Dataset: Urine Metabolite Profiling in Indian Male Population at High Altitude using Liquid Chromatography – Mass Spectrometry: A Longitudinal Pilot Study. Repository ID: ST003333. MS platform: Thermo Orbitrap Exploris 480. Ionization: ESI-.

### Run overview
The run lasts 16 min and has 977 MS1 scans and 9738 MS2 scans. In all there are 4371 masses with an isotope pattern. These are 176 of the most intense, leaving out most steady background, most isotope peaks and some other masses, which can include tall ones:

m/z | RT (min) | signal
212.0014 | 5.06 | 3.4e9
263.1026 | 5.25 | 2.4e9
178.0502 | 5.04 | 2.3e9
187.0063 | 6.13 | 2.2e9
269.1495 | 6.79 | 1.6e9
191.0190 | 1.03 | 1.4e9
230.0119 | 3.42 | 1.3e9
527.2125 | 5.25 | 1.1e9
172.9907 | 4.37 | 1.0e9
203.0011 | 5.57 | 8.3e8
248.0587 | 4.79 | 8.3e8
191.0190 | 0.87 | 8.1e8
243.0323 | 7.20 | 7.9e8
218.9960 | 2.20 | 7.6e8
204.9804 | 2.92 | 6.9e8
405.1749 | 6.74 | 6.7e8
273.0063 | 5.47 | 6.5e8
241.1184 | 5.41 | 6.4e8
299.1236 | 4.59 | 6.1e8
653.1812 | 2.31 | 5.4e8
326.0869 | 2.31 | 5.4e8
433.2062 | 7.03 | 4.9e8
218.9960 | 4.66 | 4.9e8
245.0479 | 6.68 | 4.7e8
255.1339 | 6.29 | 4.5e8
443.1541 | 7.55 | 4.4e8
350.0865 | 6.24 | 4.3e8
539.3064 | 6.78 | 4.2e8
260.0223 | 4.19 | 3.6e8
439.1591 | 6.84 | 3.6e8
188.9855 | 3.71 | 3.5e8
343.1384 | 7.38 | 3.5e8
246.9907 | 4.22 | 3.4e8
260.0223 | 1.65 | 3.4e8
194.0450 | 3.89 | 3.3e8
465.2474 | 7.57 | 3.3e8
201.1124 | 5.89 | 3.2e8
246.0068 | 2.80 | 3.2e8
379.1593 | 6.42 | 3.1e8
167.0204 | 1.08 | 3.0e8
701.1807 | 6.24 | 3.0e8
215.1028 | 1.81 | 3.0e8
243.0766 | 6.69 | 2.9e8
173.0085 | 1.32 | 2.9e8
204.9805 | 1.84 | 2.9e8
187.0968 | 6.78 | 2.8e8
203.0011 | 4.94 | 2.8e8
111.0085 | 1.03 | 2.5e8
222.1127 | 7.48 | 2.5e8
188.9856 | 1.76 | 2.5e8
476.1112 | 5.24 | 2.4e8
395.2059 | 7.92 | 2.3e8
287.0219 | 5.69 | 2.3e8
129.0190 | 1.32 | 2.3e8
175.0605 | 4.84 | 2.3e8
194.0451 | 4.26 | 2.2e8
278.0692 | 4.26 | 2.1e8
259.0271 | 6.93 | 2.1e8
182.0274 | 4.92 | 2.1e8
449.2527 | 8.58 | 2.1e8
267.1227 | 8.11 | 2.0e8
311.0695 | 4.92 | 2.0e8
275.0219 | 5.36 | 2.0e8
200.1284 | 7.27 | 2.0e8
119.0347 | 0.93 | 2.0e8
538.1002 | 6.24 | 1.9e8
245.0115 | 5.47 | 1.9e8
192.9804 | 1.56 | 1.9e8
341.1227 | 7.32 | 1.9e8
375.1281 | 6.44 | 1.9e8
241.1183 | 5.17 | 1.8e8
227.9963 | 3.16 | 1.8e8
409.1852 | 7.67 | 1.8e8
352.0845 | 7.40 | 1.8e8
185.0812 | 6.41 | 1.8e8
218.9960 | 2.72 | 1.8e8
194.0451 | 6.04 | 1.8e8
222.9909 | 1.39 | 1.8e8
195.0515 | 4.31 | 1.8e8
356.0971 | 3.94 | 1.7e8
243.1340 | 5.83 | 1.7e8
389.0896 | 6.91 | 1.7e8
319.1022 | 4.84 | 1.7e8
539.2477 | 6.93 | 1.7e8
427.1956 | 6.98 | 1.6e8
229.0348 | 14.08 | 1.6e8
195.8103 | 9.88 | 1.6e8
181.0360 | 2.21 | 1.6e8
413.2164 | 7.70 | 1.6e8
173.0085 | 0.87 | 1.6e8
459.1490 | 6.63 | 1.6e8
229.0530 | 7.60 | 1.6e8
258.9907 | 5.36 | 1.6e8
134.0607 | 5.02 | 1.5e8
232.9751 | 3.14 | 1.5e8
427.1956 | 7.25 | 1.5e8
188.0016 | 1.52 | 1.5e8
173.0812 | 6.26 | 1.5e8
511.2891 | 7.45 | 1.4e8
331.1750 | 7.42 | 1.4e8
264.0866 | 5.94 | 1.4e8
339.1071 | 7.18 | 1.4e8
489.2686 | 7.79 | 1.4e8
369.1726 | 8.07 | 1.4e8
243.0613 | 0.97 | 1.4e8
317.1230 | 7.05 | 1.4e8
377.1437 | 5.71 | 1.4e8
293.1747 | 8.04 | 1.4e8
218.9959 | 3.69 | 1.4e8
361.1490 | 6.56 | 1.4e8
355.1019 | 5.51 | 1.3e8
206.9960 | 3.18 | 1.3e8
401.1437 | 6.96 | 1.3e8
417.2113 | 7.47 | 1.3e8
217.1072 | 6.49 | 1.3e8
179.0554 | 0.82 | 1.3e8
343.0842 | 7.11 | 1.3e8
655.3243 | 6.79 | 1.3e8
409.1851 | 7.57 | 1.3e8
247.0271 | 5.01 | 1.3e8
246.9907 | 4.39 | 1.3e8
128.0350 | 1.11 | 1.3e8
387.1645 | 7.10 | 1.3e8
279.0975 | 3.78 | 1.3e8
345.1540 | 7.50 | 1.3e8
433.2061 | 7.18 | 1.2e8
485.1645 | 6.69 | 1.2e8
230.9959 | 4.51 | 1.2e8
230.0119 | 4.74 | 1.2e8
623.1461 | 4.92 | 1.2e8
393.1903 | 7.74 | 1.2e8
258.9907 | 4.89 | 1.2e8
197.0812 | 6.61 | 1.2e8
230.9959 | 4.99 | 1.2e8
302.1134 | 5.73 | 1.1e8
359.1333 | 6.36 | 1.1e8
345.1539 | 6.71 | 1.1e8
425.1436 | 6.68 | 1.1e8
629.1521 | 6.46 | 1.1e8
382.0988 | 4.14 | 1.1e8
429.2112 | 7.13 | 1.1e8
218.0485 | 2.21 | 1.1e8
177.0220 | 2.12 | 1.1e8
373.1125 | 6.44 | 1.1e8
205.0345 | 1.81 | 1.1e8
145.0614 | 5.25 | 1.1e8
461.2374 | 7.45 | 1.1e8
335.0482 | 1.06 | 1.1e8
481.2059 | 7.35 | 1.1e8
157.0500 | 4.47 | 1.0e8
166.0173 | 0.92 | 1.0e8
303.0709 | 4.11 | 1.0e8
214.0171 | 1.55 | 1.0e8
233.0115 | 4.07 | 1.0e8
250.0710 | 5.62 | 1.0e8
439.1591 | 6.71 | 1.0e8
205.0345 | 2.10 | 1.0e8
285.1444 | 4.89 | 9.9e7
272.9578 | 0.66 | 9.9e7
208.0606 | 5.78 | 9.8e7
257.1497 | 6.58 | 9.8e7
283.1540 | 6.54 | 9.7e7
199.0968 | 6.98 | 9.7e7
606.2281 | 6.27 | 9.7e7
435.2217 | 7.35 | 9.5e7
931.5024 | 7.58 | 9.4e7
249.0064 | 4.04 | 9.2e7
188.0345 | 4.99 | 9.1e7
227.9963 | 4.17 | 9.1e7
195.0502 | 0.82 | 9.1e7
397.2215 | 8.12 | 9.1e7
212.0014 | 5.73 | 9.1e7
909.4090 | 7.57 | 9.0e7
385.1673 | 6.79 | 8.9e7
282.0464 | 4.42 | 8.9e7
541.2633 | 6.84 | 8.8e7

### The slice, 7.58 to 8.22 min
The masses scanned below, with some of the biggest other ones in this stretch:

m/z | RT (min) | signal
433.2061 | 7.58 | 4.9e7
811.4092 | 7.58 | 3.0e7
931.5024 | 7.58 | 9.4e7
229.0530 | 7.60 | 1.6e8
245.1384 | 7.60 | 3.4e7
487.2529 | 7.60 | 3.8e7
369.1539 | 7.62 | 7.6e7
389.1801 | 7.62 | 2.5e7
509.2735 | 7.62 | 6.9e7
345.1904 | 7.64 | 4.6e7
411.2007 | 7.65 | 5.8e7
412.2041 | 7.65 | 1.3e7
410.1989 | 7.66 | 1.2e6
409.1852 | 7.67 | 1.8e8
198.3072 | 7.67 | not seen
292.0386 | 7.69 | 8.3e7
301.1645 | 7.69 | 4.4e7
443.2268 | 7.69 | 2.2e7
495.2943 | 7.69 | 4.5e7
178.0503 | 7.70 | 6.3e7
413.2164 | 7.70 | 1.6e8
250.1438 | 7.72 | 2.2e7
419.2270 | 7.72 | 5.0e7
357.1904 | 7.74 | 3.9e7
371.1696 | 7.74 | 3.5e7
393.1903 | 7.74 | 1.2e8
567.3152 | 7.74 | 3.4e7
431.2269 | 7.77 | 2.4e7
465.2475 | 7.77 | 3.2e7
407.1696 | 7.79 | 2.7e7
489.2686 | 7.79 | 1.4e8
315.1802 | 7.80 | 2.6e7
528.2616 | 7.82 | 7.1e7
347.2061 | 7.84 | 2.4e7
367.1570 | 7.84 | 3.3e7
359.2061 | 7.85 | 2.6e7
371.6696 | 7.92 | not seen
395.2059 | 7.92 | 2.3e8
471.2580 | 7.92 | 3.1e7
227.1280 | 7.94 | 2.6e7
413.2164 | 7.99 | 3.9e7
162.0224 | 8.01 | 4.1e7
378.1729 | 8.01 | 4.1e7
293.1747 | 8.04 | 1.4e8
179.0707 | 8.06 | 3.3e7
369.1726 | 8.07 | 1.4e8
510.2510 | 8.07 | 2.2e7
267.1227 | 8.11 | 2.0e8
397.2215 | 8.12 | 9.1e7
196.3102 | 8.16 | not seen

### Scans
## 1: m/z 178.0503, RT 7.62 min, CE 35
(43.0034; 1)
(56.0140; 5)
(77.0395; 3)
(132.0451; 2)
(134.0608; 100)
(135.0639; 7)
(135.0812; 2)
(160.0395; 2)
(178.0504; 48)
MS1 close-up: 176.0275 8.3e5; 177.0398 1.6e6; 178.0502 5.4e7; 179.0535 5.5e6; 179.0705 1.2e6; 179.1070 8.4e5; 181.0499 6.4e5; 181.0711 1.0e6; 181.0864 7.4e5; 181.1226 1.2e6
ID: The ion is C9H8NO3-.
Peak formulas, by exact mass: 56.0140 = C2H2NO- (C7H6O2 lost); 134.0608 = C8H8NO- (CO2 lost); 178.0504 = C9H8NO3- (precursor)

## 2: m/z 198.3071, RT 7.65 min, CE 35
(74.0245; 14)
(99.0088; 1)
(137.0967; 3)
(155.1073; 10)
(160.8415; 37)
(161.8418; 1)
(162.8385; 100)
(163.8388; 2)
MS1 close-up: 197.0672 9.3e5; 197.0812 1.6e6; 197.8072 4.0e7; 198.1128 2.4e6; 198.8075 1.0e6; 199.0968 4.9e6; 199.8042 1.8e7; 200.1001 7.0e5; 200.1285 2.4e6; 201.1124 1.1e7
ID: Formula: undetermined. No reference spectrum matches.

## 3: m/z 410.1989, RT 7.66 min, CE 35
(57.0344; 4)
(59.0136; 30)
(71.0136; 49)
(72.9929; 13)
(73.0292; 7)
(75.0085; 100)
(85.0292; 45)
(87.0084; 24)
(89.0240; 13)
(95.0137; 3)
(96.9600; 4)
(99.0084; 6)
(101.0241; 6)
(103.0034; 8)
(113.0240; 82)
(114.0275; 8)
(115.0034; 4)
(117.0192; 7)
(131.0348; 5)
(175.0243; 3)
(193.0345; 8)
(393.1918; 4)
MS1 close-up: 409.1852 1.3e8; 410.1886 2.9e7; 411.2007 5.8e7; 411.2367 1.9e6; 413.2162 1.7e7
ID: Small ions: 117.0192 C4H5O4-, 113.0240 C5H5O3-, 103.0034 C3H3O4-, 101.0241 C4H5O3-, 99.0084 C4H3O3-, 89.0240 C3H5O3-, 87.0084 C3H3O3-, 85.0292 C4H5O2-, 75.0085 C2H3O3-, 73.0292 C3H5O2-, 72.9929 C2HO3-, 71.0136 C3H3O2-, 59.0136 C2H3O2-. Formula: undetermined. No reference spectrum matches. The spectrum may be mixed.

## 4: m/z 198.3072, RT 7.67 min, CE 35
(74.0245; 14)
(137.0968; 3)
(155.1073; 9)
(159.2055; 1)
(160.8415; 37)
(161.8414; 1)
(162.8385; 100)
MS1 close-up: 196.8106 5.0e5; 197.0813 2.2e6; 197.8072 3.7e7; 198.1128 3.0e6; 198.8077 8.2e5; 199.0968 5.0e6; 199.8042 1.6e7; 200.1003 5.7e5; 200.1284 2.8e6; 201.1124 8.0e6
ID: Formula: undetermined. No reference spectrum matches.

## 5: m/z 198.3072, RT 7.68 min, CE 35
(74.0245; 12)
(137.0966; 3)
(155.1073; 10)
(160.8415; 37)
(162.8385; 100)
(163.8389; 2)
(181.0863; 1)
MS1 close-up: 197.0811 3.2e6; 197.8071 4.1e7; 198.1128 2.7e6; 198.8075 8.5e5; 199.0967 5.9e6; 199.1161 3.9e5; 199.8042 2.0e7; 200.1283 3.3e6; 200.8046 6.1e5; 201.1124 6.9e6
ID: Formula: undetermined. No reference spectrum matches.

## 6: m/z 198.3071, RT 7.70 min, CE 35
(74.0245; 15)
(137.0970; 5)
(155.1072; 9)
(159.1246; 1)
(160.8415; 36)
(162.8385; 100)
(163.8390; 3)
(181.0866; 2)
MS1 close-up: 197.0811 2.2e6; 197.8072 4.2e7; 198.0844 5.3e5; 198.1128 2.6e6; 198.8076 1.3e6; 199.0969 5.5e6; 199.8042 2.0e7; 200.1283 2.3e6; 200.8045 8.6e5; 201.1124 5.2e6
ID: Formula: undetermined. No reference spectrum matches.

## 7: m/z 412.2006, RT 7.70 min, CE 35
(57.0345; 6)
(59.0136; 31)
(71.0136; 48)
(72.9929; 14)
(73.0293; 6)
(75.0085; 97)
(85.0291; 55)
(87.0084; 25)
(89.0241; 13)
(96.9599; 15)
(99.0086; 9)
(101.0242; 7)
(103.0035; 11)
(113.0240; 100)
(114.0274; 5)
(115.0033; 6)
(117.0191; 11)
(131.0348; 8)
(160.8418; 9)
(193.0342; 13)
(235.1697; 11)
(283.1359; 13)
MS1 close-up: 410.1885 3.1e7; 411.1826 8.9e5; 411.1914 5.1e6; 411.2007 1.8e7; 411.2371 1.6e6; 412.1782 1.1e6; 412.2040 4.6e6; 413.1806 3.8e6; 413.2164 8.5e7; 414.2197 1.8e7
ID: Candidate ion formulas, none certain: C17H34NO8S- 0.51. Under C17H34NO8S-: assigned ions: 283.1359 C15H23O3S-, 235.1697 C15H23O2-, 193.0342 C6H9O7-, 131.0348 C5H7O4-, 117.0191 C4H5O4-, 115.0033 C4H3O4-, 113.0240 C5H5O3-, 103.0035 C3H3O4-, 101.0242 C4H5O3-, 99.0086 C4H3O3-, 96.9599 HO4S-, 89.0241 C3H5O3-, 87.0084 C3H3O3-, 85.0291 C4H5O2-, 75.0085 C2H3O3-, 73.0293 C3H5O2-, 72.9929 C2HO3-, 71.0136 C3H3O2-, 59.0136 C2H3O2-, 57.0345 C3H5O-. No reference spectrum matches.

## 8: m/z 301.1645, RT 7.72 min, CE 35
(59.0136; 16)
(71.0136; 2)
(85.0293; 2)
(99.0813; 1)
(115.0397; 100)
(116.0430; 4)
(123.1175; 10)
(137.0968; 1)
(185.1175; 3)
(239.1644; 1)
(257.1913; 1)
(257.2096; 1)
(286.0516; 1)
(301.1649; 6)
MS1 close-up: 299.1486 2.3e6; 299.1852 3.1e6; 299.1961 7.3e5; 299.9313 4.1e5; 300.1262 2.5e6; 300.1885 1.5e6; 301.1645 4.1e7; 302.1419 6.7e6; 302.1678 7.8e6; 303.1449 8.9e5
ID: Ion C15H25O6-, likely [M-H]- of C15H26O6; structure open.
Peak formulas, by exact mass: 59.0136 = C2H3O2-; 115.0397 = C5H7O3- (C10H18O3 lost); 123.1175 = C9H15- (C6H10O6 lost); 301.1649 = C15H25O6- (precursor)

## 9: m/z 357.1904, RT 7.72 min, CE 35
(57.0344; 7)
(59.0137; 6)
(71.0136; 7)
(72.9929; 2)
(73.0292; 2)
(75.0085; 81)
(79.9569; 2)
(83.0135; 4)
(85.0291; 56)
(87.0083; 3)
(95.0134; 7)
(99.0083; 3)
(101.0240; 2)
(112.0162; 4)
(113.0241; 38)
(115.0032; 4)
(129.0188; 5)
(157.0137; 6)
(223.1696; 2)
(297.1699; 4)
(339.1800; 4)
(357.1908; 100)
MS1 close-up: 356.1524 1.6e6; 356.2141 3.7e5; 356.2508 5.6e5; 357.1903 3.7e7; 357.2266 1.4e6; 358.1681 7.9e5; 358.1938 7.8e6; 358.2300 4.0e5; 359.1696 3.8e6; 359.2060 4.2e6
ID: The ion is C18H29O7-.
Peak formulas, by exact mass: 57.0344 = C3H5O-; 59.0137 = C2H3O2-; 71.0136 = C3H3O2-; 75.0085 = C2H3O3-; 83.0135 = C4H3O2-; 85.0291 = C4H5O2-; 95.0134 = C5H3O2-; 113.0241 = C5H5O3-; 115.0032 = C4H3O4-; 129.0188 = C5H5O4-; 157.0137 = C6H5O5-; 297.1699 = C16H25O5- (C2H4O2 lost); 339.1800 = C18H27O6- (H2O lost); 357.1908 = C18H29O7- (precursor)

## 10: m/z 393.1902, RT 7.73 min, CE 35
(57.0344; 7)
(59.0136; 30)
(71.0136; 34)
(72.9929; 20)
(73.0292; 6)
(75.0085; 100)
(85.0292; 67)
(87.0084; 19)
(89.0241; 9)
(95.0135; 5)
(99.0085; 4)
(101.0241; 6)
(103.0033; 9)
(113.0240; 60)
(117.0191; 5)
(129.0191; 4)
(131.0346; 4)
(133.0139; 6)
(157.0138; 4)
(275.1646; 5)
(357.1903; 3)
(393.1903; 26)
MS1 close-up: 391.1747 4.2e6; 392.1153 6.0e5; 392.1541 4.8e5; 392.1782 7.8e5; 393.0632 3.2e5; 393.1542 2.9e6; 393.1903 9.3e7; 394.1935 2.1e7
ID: Ion C21H29O7-, likely [M-H]- of C21H30O7; structure open.
Peak formulas, by exact mass: 57.0344 = C3H5O-; 59.0136 = C2H3O2-; 71.0136 = C3H3O2-; 72.9929 = C2HO3-; 73.0292 = C3H5O2-; 75.0085 = C2H3O3-; 85.0292 = C4H5O2-; 87.0084 = C3H3O3-; 89.0241 = C3H5O3-; 95.0135 = C5H3O2-; 99.0085 = C4H3O3-; 101.0241 = C4H5O3-; 103.0033 = C3H3O4-; 113.0240 = C5H5O3-; 117.0191 = C4H5O4-; 129.0191 = C5H5O4-; 133.0139 = C4H5O5-; 275.1646 = C17H23O3- (C4H6O4 lost); 393.1903 = C21H29O7- (precursor)

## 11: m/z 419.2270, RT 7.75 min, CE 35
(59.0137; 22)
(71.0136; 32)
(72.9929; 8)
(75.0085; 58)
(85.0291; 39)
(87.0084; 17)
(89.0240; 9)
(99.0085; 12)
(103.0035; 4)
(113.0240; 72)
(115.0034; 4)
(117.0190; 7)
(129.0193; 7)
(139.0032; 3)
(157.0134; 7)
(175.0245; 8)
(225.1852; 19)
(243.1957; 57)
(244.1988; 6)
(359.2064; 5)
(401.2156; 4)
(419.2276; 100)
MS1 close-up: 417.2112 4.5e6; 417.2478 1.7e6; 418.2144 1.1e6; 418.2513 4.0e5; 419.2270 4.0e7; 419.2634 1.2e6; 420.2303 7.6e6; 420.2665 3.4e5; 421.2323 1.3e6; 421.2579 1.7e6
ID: Ion C20H35O9-, likely [M-H]- of C20H36O9; structure open.
Peak formulas, by exact mass: 59.0137 = C2H3O2-; 71.0136 = C3H3O2-; 72.9929 = C2HO3-; 75.0085 = C2H3O3-; 85.0291 = C4H5O2-; 87.0084 = C3H3O3-; 89.0240 = C3H5O3-; 99.0085 = C4H3O3-; 103.0035 = C3H3O4-; 113.0240 = C5H5O3-; 115.0034 = C4H3O4-; 117.0190 = C4H5O4-; 129.0193 = C5H5O4-; 157.0134 = C6H5O5-; 175.0245 = C6H7O6-; 225.1852 = C14H25O2- (C6H10O7 lost); 243.1957 = C14H27O3- (C6H8O6 lost); 359.2064 = C18H31O7- (C2H4O2 lost); 401.2156 = C20H33O8- (H2O lost); 419.2276 = C20H35O9- (precursor)

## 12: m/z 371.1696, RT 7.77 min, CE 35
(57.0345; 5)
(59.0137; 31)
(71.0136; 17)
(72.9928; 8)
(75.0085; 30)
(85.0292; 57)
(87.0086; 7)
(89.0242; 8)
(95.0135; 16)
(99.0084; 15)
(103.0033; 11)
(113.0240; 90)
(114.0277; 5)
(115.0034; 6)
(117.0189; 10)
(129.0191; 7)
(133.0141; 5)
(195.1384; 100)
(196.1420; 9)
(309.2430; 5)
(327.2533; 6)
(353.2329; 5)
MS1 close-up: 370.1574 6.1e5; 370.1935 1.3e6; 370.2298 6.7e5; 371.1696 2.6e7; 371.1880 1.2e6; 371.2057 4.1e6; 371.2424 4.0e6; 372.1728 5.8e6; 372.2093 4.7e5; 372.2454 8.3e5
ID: Ion C18H27O8-, likely [M-H]- of C18H28O8; structure open.
Peak formulas, by exact mass: 57.0345 = C3H5O-; 59.0137 = C2H3O2-; 71.0136 = C3H3O2-; 72.9928 = C2HO3-; 75.0085 = C2H3O3-; 85.0292 = C4H5O2-; 87.0086 = C3H3O3-; 89.0242 = C3H5O3-; 95.0135 = C5H3O2-; 99.0084 = C4H3O3-; 103.0033 = C3H3O4-; 113.0240 = C5H5O3-; 115.0034 = C4H3O4-; 117.0189 = C4H5O4-; 129.0191 = C5H5O4-; 133.0141 = C4H5O5-; 195.1384 = C12H19O2- (C6H8O6 lost)

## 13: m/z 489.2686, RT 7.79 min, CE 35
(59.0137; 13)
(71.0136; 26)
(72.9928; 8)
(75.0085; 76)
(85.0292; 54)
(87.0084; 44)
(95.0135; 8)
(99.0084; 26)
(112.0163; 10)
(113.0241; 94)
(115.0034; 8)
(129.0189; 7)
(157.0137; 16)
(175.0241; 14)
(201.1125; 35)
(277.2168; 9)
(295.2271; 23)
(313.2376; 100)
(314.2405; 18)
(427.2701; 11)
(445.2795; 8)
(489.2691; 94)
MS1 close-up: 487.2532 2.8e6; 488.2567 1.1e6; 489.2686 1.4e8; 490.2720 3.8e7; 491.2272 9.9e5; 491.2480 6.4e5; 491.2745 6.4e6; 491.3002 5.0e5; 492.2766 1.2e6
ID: Ion C24H41O10-, likely [M-H]- of C24H42O10; structure open.
Peak formulas, by exact mass: 59.0137 = C2H3O2-; 71.0136 = C3H3O2-; 72.9928 = C2HO3-; 75.0085 = C2H3O3-; 85.0292 = C4H5O2-; 87.0084 = C3H3O3-; 95.0135 = C5H3O2-; 99.0084 = C4H3O3-; 113.0241 = C5H5O3-; 115.0034 = C4H3O4-; 129.0189 = C5H5O4-; 157.0137 = C6H5O5-; 175.0241 = C6H7O6-; 201.1125 = C10H17O4-; 277.2168 = C18H29O2-; 295.2271 = C18H31O3- (C6H10O7 lost); 313.2376 = C18H33O4- (C6H8O6 lost); 445.2795 = C23H41O8- (CO2 lost); 489.2691 = C24H41O10- (precursor)
Candidates for C24H42O10 [M-H]-, with the chance of each: 0.11 9-Hydroxy-10-O-glucuronoside-12Z-octadecenoate, CCCCCC=CCC(OC1OC(C(=O)O)C(O)C(O)C1O)C(O)CCCCCCCC(=O)O; 0.08 12-Hydroxy-13-O-glucuronoside-octadec-9Z-enoate, CCCCCC(O)C(CC=CCCCCCCCC(=O)O)OC1OC(C(=O)O)C(O)C(O)C1O; 0.07 10-Hydroxy-octadec-12Z-enoate-9-glucuronide, CCCCCC=CCC(O)C(CCCCCCCC(=O)O)OC1OC(C(=O)O)C(O)C(O)C1O; 0.03 12-O-Glucuronoside-13-hydroxyoctadec-9Z-enoate, CCCCCC(OC1OC(C(=O)O)C(O)C(O)C1O)C(O)CC=CCCCCCCCC(=O)O; 0.71 none of these

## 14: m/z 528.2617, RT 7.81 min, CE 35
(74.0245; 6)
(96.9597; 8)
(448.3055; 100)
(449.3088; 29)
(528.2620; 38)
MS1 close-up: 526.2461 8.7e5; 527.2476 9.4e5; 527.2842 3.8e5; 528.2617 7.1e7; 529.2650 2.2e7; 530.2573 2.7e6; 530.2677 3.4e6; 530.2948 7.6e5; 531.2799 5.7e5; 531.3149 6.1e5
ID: Ion C26H42NO8S-, likely [M-H]- of C26H43NO8S; structure open.
Peak formulas, by exact mass: 74.0245 = C2H4NO2-; 96.9597 = HO4S-; 448.3055 = C26H42NO5- (SO3 lost); 528.2620 = C26H42NO8S- (precursor)
Candidates for C26H43NO8S [M-H]-, with the chance of each: 0.17 CC(CCC(=O)NCC(=O)O)C1CCC2C3C(O)CC4CC(OS(=O)(=O)O)CCC4(C)C3CCC12C; 0.83 none of these

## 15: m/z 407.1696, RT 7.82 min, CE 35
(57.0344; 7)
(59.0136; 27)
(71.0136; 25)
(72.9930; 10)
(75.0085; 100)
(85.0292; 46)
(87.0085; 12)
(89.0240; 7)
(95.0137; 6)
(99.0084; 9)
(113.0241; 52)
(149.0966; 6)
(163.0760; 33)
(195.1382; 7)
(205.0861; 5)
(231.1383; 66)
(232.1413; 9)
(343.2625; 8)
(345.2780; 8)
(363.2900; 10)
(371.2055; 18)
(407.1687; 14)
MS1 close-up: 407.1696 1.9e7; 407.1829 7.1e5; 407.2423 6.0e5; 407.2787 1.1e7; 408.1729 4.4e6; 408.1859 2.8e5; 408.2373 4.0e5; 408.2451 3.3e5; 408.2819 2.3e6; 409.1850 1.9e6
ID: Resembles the [M-H]- spectrum of 16-Glucuronide-estriol (CC12CCC3c4ccc(O)cc4CCC3C1CC(OC1OC(C(=O)O)C(O)C(O)C1O)C2O, m/z 463.1974); the precursor differs by -C3H4O. So [M-H]- of C21H28O8. The formula is firmer than the structure.
Peak formulas, by exact mass: 57.0344 = C3H5O-; 59.0136 = C2H3O2-; 71.0136 = C3H3O2-; 72.9930 = C2HO3-; 75.0085 = C2H3O3-; 85.0292 = C4H5O2-; 87.0085 = C3H3O3-; 95.0137 = C5H3O2-; 99.0084 = C4H3O3-; 113.0241 = C5H5O3-; 231.1383 = C15H19O2- (C6H8O6 lost); 407.1687 = C21H27O8- (precursor)

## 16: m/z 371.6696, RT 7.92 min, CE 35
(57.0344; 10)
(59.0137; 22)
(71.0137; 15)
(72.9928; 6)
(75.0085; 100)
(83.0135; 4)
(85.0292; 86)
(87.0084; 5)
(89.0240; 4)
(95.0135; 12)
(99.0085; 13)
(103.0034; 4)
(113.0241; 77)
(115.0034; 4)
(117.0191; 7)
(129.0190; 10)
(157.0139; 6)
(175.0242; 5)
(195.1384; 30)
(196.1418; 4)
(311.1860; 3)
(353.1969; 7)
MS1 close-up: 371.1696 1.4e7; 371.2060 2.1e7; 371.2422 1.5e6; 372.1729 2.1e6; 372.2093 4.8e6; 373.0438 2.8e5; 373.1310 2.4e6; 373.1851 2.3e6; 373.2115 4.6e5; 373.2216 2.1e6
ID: Small ions: 157.0139 C6H5O5-, 129.0190 C5H5O4-, 117.0191 C4H5O4-, 113.0241 C5H5O3-, 99.0085 C4H3O3-, 95.0135 C5H3O2-, 85.0292 C4H5O2-, 75.0085 C2H3O3-, 72.9928 C2HO3-, 71.0137 C3H3O2-, 59.0137 C2H3O2-, 57.0344 C3H5O-. Formula: undetermined. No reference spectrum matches.

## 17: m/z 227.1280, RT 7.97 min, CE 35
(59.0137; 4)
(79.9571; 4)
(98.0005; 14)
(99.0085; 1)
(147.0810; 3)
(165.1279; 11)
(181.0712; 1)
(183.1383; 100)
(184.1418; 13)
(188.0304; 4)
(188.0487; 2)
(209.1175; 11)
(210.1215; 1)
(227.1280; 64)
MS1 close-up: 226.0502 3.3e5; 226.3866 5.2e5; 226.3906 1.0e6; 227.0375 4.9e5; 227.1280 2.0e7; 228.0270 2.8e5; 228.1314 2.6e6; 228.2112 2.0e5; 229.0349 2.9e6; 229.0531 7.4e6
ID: A weak lead: FA 12:2;O2, C12H20O4, [M-H]-.
Peak formulas, by exact mass: 59.0137 = C2H3O2- (C10H16O2 lost); 98.0005 = C4H2O3-•; 165.1279 = C11H17O- (CH2O3 lost); 183.1383 = C11H19O2- (CO2 lost); 209.1175 = C12H17O3- (H2O lost); 227.1280 = C12H19O4- (precursor)

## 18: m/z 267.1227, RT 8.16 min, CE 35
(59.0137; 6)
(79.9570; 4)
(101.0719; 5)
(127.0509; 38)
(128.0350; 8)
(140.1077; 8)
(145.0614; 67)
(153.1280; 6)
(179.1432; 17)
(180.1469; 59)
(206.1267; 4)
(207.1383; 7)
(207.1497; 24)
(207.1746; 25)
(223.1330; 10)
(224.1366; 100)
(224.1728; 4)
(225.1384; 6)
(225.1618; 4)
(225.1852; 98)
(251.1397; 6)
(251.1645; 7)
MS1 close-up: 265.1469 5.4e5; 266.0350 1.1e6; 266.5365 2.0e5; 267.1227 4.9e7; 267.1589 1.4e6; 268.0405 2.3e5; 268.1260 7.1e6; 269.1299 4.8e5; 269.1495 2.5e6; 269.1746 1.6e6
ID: The ion is C14H19O5-. A better scan would help confirm this. Some main peaks are unassigned, so the spectrum may be mixed.

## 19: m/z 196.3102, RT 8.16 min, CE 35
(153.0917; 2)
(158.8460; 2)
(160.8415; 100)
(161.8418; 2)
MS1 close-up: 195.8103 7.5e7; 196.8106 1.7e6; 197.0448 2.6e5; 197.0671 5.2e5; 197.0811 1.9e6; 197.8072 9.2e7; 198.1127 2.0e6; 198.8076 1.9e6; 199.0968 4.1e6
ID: Reads as inorganic or metal-containing ion.

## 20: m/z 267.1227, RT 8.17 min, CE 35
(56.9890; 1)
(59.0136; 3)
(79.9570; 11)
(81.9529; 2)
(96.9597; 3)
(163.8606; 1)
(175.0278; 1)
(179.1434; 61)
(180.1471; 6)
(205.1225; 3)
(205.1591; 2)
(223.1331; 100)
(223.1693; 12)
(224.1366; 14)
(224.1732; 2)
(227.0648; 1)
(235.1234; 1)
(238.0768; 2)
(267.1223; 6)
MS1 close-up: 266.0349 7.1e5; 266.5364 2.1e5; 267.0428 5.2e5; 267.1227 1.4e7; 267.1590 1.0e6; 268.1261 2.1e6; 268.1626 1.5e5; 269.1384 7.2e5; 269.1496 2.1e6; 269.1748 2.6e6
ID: Ion C14H19O5-, likely [M-H]- of C14H20O5; structure open. The call may need more than this one scan.
Peak formulas, by exact mass: 179.1434 = C12H19O- (C2O4 lost); 223.1331 = C13H19O3- (CO2 lost); 267.1223 = C14H19O5- (precursor)

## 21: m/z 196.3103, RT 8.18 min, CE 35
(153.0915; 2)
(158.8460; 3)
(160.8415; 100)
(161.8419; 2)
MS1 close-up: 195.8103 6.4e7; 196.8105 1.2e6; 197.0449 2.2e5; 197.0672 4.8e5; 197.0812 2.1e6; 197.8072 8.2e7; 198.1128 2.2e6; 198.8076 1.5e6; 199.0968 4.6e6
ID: Reads as inorganic or metal-containing ion.

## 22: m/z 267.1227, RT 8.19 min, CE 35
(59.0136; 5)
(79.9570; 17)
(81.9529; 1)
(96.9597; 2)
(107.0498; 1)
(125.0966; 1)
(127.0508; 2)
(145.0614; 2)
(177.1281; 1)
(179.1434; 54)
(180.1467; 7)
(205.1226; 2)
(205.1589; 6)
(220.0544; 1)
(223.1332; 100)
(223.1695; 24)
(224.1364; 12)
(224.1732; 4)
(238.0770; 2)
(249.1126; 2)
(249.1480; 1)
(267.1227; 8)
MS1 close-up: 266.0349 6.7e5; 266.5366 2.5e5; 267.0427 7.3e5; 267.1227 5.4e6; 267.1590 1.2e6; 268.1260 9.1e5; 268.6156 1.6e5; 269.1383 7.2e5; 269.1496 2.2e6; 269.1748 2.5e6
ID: Ion formula probably C14H19O5-. The call may need more than this one scan.
Peak formulas, by exact mass: 59.0136 = C2H3O2-; 179.1434 = C12H19O- (C2O4 lost); 223.1332 = C13H19O3- (CO2 lost); 267.1227 = C14H19O5- (precursor)

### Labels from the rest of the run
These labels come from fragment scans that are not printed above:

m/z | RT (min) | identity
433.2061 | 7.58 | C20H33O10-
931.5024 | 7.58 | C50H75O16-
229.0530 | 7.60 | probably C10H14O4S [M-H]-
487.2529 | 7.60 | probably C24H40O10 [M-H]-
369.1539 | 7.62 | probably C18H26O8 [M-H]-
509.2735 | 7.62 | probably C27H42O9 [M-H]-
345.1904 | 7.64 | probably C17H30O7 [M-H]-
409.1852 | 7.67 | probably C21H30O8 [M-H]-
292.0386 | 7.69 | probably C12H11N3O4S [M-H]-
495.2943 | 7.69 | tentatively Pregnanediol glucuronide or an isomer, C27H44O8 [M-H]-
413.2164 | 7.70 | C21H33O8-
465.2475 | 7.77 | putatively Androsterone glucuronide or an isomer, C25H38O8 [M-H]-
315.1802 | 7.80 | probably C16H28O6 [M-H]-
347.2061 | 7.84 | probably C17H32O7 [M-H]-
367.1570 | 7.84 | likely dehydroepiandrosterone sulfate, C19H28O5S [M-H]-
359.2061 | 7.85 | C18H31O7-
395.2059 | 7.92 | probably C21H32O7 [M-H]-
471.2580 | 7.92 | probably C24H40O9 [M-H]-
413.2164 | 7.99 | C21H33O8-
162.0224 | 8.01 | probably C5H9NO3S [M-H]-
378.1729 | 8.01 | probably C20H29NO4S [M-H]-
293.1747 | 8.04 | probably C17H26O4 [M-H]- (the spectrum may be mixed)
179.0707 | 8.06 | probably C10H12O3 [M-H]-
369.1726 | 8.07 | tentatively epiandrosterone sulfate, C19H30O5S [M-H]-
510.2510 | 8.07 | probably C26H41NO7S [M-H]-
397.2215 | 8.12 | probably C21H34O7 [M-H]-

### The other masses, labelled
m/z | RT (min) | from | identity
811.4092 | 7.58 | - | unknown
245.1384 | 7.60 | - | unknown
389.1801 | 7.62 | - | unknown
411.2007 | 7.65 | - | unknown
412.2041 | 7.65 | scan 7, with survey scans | probably an isotope peak of 411.2007
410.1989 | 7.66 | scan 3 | unknown
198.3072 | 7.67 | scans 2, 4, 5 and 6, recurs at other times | unknown (perhaps background, or a peak's tail)
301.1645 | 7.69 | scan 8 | probably C15H26O6 [M-H]-
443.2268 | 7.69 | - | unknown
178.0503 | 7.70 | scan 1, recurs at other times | C9H8NO3- (perhaps background, or a peak's tail)
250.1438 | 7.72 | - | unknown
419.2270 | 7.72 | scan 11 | probably C20H36O9 [M-H]-
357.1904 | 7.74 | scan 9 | C18H29O7-
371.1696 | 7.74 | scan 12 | probably C18H28O8 [M-H]-
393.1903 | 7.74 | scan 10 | probably C21H30O7 [M-H]-
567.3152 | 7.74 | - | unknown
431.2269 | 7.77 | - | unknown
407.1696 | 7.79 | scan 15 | probably C21H28O8 [M-H]-
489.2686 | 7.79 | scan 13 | probably C24H42O10 [M-H]-
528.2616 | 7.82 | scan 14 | probably C26H43NO8S [M-H]-
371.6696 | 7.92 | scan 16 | unknown
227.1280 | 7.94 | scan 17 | tentatively FA 12:2;O2, C12H20O4 [M-H]-
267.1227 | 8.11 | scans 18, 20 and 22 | probably C14H20O5 [M-H]-
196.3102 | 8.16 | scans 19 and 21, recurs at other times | probably an inorganic or metal-containing ion (not in the survey scan, so doubtful) (perhaps background, or a peak's tail)